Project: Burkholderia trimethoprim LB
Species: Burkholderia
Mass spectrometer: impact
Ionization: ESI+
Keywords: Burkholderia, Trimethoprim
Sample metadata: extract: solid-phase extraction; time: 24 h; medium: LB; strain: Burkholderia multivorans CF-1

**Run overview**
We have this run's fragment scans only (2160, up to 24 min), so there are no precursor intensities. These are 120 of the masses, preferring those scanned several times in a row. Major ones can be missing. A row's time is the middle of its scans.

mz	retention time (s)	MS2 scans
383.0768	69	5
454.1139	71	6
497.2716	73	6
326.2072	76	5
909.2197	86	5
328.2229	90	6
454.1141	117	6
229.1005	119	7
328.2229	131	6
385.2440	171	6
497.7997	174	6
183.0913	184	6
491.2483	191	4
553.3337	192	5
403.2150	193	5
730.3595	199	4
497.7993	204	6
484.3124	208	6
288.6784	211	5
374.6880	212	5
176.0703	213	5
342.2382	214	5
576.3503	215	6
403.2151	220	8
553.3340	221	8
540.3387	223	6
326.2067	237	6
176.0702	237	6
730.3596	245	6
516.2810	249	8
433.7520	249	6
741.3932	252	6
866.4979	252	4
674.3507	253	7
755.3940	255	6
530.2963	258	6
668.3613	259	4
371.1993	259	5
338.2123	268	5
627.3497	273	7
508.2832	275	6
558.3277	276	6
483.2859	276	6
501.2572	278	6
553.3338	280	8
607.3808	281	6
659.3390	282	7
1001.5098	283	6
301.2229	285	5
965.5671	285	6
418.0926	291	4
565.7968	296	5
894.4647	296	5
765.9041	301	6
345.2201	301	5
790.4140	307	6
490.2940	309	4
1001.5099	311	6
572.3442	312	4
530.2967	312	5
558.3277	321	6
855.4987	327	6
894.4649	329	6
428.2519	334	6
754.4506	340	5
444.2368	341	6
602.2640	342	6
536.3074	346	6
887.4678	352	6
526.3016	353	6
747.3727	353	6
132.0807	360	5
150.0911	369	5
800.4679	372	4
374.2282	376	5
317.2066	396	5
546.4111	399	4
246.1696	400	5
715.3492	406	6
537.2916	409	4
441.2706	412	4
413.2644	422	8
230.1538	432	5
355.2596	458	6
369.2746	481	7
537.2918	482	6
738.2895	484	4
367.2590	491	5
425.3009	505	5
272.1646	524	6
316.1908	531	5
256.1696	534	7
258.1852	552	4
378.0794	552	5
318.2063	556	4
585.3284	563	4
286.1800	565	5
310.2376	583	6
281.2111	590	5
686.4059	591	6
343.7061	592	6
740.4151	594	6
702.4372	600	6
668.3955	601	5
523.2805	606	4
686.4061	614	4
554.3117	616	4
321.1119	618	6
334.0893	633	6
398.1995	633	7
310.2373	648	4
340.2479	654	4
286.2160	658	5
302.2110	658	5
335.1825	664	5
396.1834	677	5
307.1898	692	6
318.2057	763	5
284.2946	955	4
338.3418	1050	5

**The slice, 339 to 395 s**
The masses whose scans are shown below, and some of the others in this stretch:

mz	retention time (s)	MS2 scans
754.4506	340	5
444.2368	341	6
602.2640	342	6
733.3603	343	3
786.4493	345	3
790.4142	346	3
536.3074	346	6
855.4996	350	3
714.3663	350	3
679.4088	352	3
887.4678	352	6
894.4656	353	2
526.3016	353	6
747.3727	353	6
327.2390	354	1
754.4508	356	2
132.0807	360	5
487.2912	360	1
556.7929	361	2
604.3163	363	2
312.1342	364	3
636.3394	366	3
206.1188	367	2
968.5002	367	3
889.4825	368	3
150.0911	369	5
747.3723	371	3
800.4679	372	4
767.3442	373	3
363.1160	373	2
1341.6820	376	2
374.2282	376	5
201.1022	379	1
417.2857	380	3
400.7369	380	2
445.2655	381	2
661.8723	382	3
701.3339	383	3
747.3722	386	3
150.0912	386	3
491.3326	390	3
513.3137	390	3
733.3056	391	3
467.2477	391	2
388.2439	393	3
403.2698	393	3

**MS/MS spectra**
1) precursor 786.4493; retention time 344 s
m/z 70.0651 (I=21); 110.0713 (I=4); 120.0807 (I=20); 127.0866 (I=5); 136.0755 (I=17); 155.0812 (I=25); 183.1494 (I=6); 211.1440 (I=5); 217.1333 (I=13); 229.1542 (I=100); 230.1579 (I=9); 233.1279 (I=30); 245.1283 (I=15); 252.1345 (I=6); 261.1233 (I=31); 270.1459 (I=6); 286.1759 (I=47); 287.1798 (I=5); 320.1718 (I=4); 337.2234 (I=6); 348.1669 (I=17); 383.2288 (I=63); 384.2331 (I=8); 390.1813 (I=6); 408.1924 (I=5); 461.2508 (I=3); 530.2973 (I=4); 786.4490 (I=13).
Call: Low-mass fragments fit 136.0755 C8H10NO+, 120.0807 C8H10N+, 70.0651 C4H8N+. Possible markers: 136.0755 (tyrosine immonium), 120.0807 (phenylalanine immonium), 70.0651 (proline immonium).

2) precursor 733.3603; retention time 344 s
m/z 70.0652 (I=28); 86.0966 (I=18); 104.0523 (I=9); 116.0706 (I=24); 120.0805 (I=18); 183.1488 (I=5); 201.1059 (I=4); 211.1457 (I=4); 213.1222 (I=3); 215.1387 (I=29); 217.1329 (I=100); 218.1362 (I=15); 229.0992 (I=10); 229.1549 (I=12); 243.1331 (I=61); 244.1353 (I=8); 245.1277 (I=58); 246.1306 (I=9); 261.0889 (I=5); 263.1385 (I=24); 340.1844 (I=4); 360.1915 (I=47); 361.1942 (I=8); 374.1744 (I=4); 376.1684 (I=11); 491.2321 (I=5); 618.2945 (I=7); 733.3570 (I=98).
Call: C35H53N6O9S+; most likely C35H52N6O9S as [M+H]+. No structure assigned. Confidence 0.90. Class: Polypeptides.
Assigned peaks:
733.3570: precursor
263.1385: C14H19N2O3+
245.1277: C14H17N2O2+
243.1331: C11H19N2O4+
229.1549: C11H21N2O3+
217.1329: C13H17N2O+
215.1387: C10H19N2O3+
201.1059: C9H17N2OS+
183.1488: C10H19N2O+
120.0805: C8H10N+
116.0706: C5H10NO2+
104.0523: C4H10NS+
86.0966: C5H12N+
70.0652: C4H8N+

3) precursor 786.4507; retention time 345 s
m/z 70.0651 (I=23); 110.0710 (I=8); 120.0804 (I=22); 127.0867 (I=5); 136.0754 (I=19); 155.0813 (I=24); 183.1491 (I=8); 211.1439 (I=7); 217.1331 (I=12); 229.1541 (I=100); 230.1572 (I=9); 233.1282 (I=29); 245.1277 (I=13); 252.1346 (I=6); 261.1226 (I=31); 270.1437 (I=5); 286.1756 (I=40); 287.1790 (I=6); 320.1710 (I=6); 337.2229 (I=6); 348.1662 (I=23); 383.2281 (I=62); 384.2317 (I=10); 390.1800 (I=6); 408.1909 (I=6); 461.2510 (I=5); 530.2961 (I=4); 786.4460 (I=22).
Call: Tentative composition C38H60N9O9+. A better scan would help confirm this. Confidence 0.70.
Assigned peaks:
786.4460: precursor
286.1756: C13H24N3O4+
270.1437: C12H20N3O4+
261.1226: C14H17N2O3+
252.1346: C12H18N3O3+
245.1277: C14H17N2O2+
233.1282: C13H17N2O2+
229.1541: C11H21N2O3+
217.1331: C13H17N2O+
211.1439: C11H19N2O2+
183.1491: C10H19N2O+
155.0813: C7H11N2O2+
136.0754: C8H10NO+
127.0867: C6H11N2O+
120.0804: C8H10N+
110.0710: C5H8N3+
70.0651: C4H8N+

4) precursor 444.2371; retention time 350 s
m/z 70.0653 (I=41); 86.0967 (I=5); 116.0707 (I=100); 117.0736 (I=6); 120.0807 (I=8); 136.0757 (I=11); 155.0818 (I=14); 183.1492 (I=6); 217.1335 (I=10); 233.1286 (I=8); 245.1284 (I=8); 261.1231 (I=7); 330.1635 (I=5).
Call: Low-mass fragments fit 155.0818 C7H11N2O2+, 136.0757 C8H10NO+, 120.0807 C8H10N+, 116.0707 C5H10NO2+, 86.0967 C5H12N+, 70.0653 C4H8N+. Possible markers: 70.0653 (proline immonium).

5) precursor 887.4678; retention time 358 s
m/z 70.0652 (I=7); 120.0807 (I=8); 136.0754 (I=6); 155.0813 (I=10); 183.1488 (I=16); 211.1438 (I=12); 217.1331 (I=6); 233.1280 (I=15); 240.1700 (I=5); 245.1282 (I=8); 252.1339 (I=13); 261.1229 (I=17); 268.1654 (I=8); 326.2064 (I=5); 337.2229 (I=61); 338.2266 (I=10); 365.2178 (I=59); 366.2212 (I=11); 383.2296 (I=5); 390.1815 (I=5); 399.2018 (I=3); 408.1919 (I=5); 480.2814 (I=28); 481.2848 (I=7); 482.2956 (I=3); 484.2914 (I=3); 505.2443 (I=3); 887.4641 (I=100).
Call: C46H63N8O10+; most likely C46H62N8O10 as [M+H]+. No structure assigned. Confidence 0.77. Class: Carboxylic acids and derivatives.
Assigned peaks:
887.4641: precursor
326.2064: C16H28N3O4+
268.1654: C13H22N3O3+
261.1229: C14H17N2O3+
252.1339: C12H18N3O3+
245.1282: C14H17N2O2+
240.1700: C12H22N3O2+
233.1280: C13H17N2O2+
217.1331: C13H17N2O+
211.1438: C11H19N2O2+
183.1488: C10H19N2O+
155.0813: C7H11N2O2+
136.0754: C8H10NO+
120.0807: C8H10N+
70.0652: C4H8N+

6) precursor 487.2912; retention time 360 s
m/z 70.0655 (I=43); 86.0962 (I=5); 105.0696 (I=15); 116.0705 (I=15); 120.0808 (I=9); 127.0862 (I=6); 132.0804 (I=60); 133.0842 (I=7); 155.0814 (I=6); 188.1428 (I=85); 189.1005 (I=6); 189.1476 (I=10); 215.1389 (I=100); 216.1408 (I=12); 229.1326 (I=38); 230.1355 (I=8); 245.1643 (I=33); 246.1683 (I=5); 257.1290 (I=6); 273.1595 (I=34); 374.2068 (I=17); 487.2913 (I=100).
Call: C26H39N4O5+; most likely C26H38N4O5 as [M+H]+. No structure assigned. A better scan would help confirm this. Confidence 0.72.
Assigned peaks:
487.2913: precursor
374.2068: C20H28N3O4+
273.1595: C16H21N2O2+
257.1290: C15H17N2O2+
245.1643: C15H21N2O+
229.1326: C14H17N2O+
215.1389: C10H19N2O3+
188.1428: C13H18N+
155.0814: C7H11N2O2+
132.0804: C9H10N+
127.0862: C6H11N2O+
120.0808: C8H10N+
116.0705: C5H10NO2+
105.0696: C8H9+
86.0962: C5H12N+
70.0655: C4H8N+

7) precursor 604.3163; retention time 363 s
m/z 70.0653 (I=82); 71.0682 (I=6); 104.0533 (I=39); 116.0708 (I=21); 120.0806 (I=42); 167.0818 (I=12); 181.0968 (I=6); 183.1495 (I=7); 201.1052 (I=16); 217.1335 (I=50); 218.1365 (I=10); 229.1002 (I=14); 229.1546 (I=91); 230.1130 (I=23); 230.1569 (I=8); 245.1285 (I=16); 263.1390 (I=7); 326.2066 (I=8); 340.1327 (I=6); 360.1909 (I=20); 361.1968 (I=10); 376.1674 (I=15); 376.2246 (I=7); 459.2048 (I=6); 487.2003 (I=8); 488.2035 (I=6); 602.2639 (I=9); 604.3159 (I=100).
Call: C30H46N5O6S+; most likely C30H45N5O6S as [M+H]+. No structure assigned. Confidence 0.92.
Assigned peaks:
604.3159: precursor
487.2003: C24H31N4O5S+
459.2048: C23H31N4O4S+
376.1674: C19H26N3O3S+
340.1327: C15H22N3O4S+
326.2066: C16H28N3O4+
263.1390: C14H19N2O3+
245.1285: C14H17N2O2+
230.1130: C9H16N3O4+
229.1546: C11H21N2O3+
217.1335: C13H17N2O+
201.1052: C9H17N2OS+
183.1495: C10H19N2O+
181.0968: C9H13N2O2+
167.0818: C8H11N2O2+
120.0806: C8H10N+
116.0708: C5H10NO2+
104.0533: C4H10NS+
70.0653: C4H8N+

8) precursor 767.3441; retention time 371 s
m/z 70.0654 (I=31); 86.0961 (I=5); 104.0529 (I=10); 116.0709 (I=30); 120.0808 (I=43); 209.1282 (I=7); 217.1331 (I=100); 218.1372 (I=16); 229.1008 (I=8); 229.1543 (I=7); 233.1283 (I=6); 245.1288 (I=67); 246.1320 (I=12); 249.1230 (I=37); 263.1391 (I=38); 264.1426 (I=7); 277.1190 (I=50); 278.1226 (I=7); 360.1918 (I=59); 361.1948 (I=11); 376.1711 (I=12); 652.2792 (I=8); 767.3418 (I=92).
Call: Low-mass fragments fit 120.0808 C8H10N+, 116.0709 C5H10NO2+, 86.0961 C5H12N+, 70.0654 C4H8N+. Possible markers: 120.0808 (phenylalanine immonium), 70.0654 (proline immonium).

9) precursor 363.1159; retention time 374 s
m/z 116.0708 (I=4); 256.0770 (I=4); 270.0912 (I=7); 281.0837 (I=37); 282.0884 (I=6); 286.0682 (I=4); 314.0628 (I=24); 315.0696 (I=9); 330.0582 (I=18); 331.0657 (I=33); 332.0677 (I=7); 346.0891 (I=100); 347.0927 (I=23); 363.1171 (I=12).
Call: Tentative composition C21H19N2O2S+. Confidence 0.64.
Assigned peaks:
363.1171: precursor
346.0891: C21H16NO2S+ (loss of NH3)
331.0657: C20H13NO2S+•
314.0628: C20H12NOS+
286.0682: C19H12NS+ (loss of C2H7NO2)
281.0837: C20H11NO+•
270.0912: C19H12NO+ (loss of C2H7NOS)

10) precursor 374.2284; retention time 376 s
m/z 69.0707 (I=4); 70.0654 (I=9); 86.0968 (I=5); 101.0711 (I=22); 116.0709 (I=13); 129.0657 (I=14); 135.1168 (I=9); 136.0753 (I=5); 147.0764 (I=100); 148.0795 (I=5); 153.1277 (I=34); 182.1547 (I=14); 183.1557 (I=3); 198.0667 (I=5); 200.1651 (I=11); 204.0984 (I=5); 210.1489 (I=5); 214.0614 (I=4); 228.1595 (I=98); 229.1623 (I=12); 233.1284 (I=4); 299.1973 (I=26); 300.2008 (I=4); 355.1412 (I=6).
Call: C17H32N3O6+; most likely C17H31N3O6 as [M+H]+. No structure assigned. Confidence 0.99.
Assigned peaks:
299.1973: C15H27N2O4+ (loss of C2H5NO2)
228.1595: C12H22NO3+
210.1489: C12H20NO2+
204.0984: C7H14N3O4+
200.1651: C11H22NO2+
198.0667: C11H8N3O+
182.1547: C11H20NO+
153.1277: C10H17O+
147.0764: C5H11N2O3+
136.0753: C8H10NO+
135.1168: C10H15+
129.0657: C5H9N2O2+
116.0709: C5H10NO2+
101.0711: C4H9N2O+
86.0968: C5H12N+
70.0654: C4H8N+
Ranked candidates for C17H31N3O6 [M+H]+:
0.18 CCCCCCCC(O)CC(=O)NCC(=O)NC(C)C(=O)NCC(=O)O (in silico)
0.82 something else

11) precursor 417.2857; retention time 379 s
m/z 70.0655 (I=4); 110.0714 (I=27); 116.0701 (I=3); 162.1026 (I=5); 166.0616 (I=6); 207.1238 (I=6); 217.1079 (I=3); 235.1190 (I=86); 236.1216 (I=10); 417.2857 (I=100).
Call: Composition C23H37N4O3+; not identified further. Confidence 0.95.
Assigned peaks:
417.2857: precursor
235.1190: C11H15N4O2+
207.1238: C10H15N4O+
166.0616: C7H8N3O2+
162.1026: C9H12N3+
110.0714: C5H8N3+
70.0655: C4H8N+
Ranked candidates for C23H38N4O4 [M+H-H2O]+:
0.23 CCCCCCCCCCCC(=O)NC(Cc1cnc[nH]1)C(=O)N1CCCC1C(=O)O (in silico)
0.77 something else

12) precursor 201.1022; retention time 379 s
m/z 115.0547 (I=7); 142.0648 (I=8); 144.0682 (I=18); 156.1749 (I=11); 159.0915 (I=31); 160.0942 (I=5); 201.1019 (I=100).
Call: C12H13N2O+; most likely C12H12N2O as [M+H]+. No structure assigned. Confidence 0.95.
Assigned peaks:
201.1019: precursor
159.0915: C10H11N2+ (loss of C2H2O)
144.0682: C9H8N2+•
142.0648: C10H8N+ (loss of C2H5NO)
115.0547: C9H7+ (loss of C3H6N2O)
Ranked candidates for C12H12N2O [M+H]+:
0.41 N-(6-methylquinolin-8-yl)acetamide, CC(=O)Nc1cc(C)cc2cccnc12
0.59 something else

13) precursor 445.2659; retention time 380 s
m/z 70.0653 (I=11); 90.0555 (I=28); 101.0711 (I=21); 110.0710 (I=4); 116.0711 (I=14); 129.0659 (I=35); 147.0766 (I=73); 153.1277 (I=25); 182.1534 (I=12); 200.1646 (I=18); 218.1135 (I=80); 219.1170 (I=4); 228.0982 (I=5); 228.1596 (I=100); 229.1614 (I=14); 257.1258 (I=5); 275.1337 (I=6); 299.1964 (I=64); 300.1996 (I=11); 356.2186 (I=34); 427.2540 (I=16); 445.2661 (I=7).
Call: C20H37N4O7+; most likely C20H36N4O7 as [M+H]+. No structure assigned. Confidence 0.98. Class: Polypeptides.
Assigned peaks:
445.2661: precursor
427.2540: C20H35N4O6+ (loss of H2O)
356.2186: C17H30N3O5+ (loss of C3H7NO2)
299.1964: C15H27N2O4+
275.1337: C10H19N4O5+
228.1596: C12H22NO3+
228.0982: C9H14N3O4+
218.1135: C8H16N3O4+
200.1646: C11H22NO2+
182.1534: C11H20NO+
153.1277: C10H17O+
147.0766: C5H11N2O3+
129.0659: C5H9N2O2+
116.0711: C5H10NO2+
110.0710: C5H8N3+
101.0711: C4H9N2O+
90.0555: C3H8NO2+
70.0653: C4H8N+
Ranked candidates for C20H36N4O7 [M+H]+:
0.15 CCCCCCCC(O)CC(=O)NCC(=O)NC(C)C(=O)NCC(=O)NC(C)C(=O)O (in silico)
0.85 something else

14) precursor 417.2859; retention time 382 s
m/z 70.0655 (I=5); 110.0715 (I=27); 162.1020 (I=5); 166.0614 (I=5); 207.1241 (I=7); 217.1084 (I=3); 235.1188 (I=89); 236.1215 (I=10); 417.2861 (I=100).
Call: Composition C23H37N4O3+; not identified further. Confidence 0.95.
Assigned peaks:
417.2861: precursor
235.1188: C11H15N4O2+
207.1241: C10H15N4O+
166.0614: C7H8N3O2+
162.1020: C9H12N3+
110.0715: C5H8N3+
70.0655: C4H8N+
Ranked candidates for C23H38N4O4 [M+H-H2O]+:
0.23 CCCCCCCCCCCC(=O)NC(Cc1cnc[nH]1)C(=O)N1CCCC1C(=O)O (in silico)
0.77 something else

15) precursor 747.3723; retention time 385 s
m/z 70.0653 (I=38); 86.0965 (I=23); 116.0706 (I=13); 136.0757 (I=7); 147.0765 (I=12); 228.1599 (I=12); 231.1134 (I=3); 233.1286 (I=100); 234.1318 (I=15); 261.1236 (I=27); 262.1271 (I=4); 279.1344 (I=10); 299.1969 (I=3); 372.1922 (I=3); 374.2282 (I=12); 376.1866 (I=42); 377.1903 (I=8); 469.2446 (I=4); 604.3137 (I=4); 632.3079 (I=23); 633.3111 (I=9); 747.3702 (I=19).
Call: C39H51N6O9+; most likely C39H50N6O9 as [M+H]+. No structure assigned. Confidence 0.97. Class: Polypeptides.
Assigned peaks:
747.3702: precursor
632.3079: C34H42N5O7+
604.3137: C33H42N5O6+
376.1866: C19H26N3O5+
374.2282: C17H32N3O6+
261.1236: C14H17N2O3+
233.1286: C13H17N2O2+
228.1599: C12H22NO3+
147.0765: C5H11N2O3+
136.0757: C8H10NO+
116.0706: C5H10NO2+
86.0965: C5H12N+
70.0653: C4H8N+
Ranked candidates for C39H50N6O9 [M+H]+:
0.16 CC(C)CC(NC(=O)C(Cc1ccccc1)NC(=O)C1CCC(=O)N1)C(=O)N1CCCC1C(=O)NC(Cc1ccc(O)cc1)C(=O)N1CCCC1C(=O)O (in silico)
0.84 something else

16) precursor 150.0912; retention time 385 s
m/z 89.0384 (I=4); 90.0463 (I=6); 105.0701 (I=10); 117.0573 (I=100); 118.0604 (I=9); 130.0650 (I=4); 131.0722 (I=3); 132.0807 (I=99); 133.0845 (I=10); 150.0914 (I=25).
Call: C9H12NO+; most likely C9H11NO as [M+H]+. No structure assigned. Confidence 1.00.
Assigned peaks:
150.0914: precursor
132.0807: C9H10N+ (loss of H2O)
117.0573: C8H7N+•
105.0701: C8H9+ (loss of CH3NO)
Ranked candidates for C9H11NO [M+H]+:
0.37 Cathinone, CC(N)C(=O)c1ccccc1
0.05 2-amino-1-(4-methylphenyl)ethanone, Cc1ccc(C(=O)CN)cc1
0.04 2-(methylamino)-1-phenylethanone, CNCC(=O)c1ccccc1
0.54 something else

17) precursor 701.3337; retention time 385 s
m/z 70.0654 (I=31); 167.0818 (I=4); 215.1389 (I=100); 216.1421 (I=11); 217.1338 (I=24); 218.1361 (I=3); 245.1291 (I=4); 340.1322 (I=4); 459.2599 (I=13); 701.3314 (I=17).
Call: Ion C37H43F2N8O4+; neutral C37H42F2N8O4, RDBE 20; structure open.
Assigned peaks:
701.3314: precursor
215.1389: C10H19N2O3+
70.0654: C4H8N+

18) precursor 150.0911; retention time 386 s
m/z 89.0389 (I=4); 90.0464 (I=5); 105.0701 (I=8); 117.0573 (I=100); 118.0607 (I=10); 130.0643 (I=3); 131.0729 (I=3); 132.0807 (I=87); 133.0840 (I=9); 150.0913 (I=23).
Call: Composition C9H12NO+; not identified further. May be an in-source fragment. Confidence 1.00.
Assigned peaks:
150.0913: precursor
132.0807: C9H10N+ (loss of H2O)
117.0573: C8H7N+•
105.0701: C8H9+ (loss of CH3NO)

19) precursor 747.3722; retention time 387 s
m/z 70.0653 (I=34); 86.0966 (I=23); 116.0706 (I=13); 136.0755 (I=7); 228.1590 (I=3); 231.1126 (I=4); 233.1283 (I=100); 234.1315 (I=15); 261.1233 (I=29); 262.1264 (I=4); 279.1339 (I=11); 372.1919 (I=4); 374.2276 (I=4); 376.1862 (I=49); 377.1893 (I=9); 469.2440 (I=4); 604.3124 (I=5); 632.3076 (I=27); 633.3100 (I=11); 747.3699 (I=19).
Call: C39H51N6O9+; most likely C39H50N6O9 as [M+H]+. No structure assigned. Confidence 0.99. Class: Polypeptides.
Assigned peaks:
747.3699: precursor
632.3076: C34H42N5O7+
604.3124: C33H42N5O6+
376.1862: C19H26N3O5+
372.1919: C20H26N3O4+
261.1233: C14H17N2O3+
233.1283: C13H17N2O2+
136.0755: C8H10NO+
116.0706: C5H10NO2+
86.0966: C5H12N+
70.0653: C4H8N+
Ranked candidates for C39H50N6O9 [M+H]+:
0.16 CC(C)CC(NC(=O)C(Cc1ccccc1)NC(=O)C1CCC(=O)N1)C(=O)N1CCCC1C(=O)NC(Cc1ccc(O)cc1)C(=O)N1CCCC1C(=O)O (in silico)
0.84 something else

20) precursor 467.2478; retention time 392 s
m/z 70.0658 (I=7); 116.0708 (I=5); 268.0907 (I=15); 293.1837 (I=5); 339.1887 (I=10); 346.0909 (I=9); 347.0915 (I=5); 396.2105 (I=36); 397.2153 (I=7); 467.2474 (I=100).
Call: C20H36N4NaO7+; most likely C20H36N4O7 as [M+Na]+. No structure assigned. Confidence 0.79.
Assigned peaks:
467.2474: precursor
396.2105: C17H31N3NaO6+ (loss of C3H5NO)
293.1837: C14H26N2NaO3+
268.0907: C9H15N3NaO5+
116.0708: C5H10NO2+
70.0658: C4H8N+

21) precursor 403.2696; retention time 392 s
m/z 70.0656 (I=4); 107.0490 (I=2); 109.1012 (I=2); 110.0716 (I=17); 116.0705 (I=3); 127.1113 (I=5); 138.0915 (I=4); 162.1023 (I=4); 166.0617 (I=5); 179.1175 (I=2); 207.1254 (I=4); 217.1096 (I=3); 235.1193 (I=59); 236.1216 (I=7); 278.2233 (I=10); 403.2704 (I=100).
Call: Candidate ion formulas, none certain: C22H35N4O3+ 0.59. If right, neutral C22H34N4O3, [M+H]+. Assuming C22H35N4O3+: fragments: 278.2233 C16H28N3O+, 235.1193 C11H15N4O2+, 166.0617 C7H8N3O2+, 162.1023 C9H12N3+, 138.0915 C8H12NO+, 127.1113 C8H15O+, 116.0705 C5H10NO2+, 110.0716 C5H8N3+, 70.0656 C4H8N+.

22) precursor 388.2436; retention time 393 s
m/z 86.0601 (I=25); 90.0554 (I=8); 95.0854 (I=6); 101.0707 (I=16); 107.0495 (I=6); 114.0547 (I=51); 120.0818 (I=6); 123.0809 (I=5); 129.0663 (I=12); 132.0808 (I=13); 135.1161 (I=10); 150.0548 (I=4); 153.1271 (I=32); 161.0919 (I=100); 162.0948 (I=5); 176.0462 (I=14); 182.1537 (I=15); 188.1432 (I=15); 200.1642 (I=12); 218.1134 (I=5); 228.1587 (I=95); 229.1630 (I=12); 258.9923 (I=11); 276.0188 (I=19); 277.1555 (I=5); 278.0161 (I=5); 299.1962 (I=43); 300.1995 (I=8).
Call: C18H34N3O6+; most likely C18H33N3O6 as [M+H]+. No structure assigned. Confidence 0.85.
Assigned peaks:
299.1962: C15H27N2O4+ (loss of C3H7NO2)
277.1555: C15H21N2O3+
228.1587: C12H22NO3+
218.1134: C8H16N3O4+
200.1642: C11H22NO2+
188.1432: C13H18N+
182.1537: C11H20NO+
176.0462: C8H6N3O2+
161.0919: C6H13N2O3+
153.1271: C10H17O+
150.0548: C8H8NO2+
135.1161: C10H15+
132.0808: C9H10N+
129.0663: C5H9N2O2+
123.0809: C8H11O+
114.0547: C5H8NO2+
107.0495: C7H7O+
101.0707: C4H9N2O+
95.0854: C7H11+
90.0554: C3H8NO2+
86.0601: C4H8NO+
Ranked candidates for C18H33N3O6 [M+H]+:
0.19 CCCCCCCC(O)CC(=O)NCC(=O)NC(C)C(=O)NC(C)C(=O)O (in silico)
0.81 something else

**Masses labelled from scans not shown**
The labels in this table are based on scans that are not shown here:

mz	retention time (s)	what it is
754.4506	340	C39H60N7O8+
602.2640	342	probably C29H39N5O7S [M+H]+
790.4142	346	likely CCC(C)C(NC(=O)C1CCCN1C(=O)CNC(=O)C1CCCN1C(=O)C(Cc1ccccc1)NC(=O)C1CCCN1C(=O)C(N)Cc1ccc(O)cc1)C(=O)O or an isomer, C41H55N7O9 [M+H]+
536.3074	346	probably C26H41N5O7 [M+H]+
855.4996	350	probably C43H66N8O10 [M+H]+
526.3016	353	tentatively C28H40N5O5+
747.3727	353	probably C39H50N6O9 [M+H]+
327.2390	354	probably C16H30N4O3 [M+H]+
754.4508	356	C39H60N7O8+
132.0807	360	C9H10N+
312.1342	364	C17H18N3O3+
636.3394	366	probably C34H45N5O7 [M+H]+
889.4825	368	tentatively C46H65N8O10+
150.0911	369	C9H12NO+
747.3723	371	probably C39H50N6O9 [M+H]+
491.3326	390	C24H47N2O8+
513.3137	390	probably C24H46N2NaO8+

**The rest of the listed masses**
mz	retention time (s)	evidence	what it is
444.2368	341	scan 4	unknown
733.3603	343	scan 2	probably C35H52N6O9S [M+H]+
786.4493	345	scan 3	tentatively C38H60N9O9+
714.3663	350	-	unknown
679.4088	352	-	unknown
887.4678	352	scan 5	probably C46H62N8O10 [M+H]+
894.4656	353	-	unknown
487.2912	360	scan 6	probably C26H38N4O5 [M+H]+
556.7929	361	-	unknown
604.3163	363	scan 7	probably C30H45N5O6S [M+H]+
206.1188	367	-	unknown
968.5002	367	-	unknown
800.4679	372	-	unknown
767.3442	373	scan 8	unknown
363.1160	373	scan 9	tentatively C21H19N2O2S+
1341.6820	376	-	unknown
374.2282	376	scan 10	probably C17H31N3O6 [M+H]+
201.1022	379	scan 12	probably C12H12N2O [M+H]+
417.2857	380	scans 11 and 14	C23H37N4O3+
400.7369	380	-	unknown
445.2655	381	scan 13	probably C20H36N4O7 [M+H]+
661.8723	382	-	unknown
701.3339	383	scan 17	C37H43F2N8O4+
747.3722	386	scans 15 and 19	probably C39H50N6O9 [M+H]+
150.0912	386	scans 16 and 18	probably C9H11NO [M+H]+
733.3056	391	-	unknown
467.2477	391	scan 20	probably C20H36N4O7 [M+Na]+
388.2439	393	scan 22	probably C18H33N3O6 [M+H]+
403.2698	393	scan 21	unknown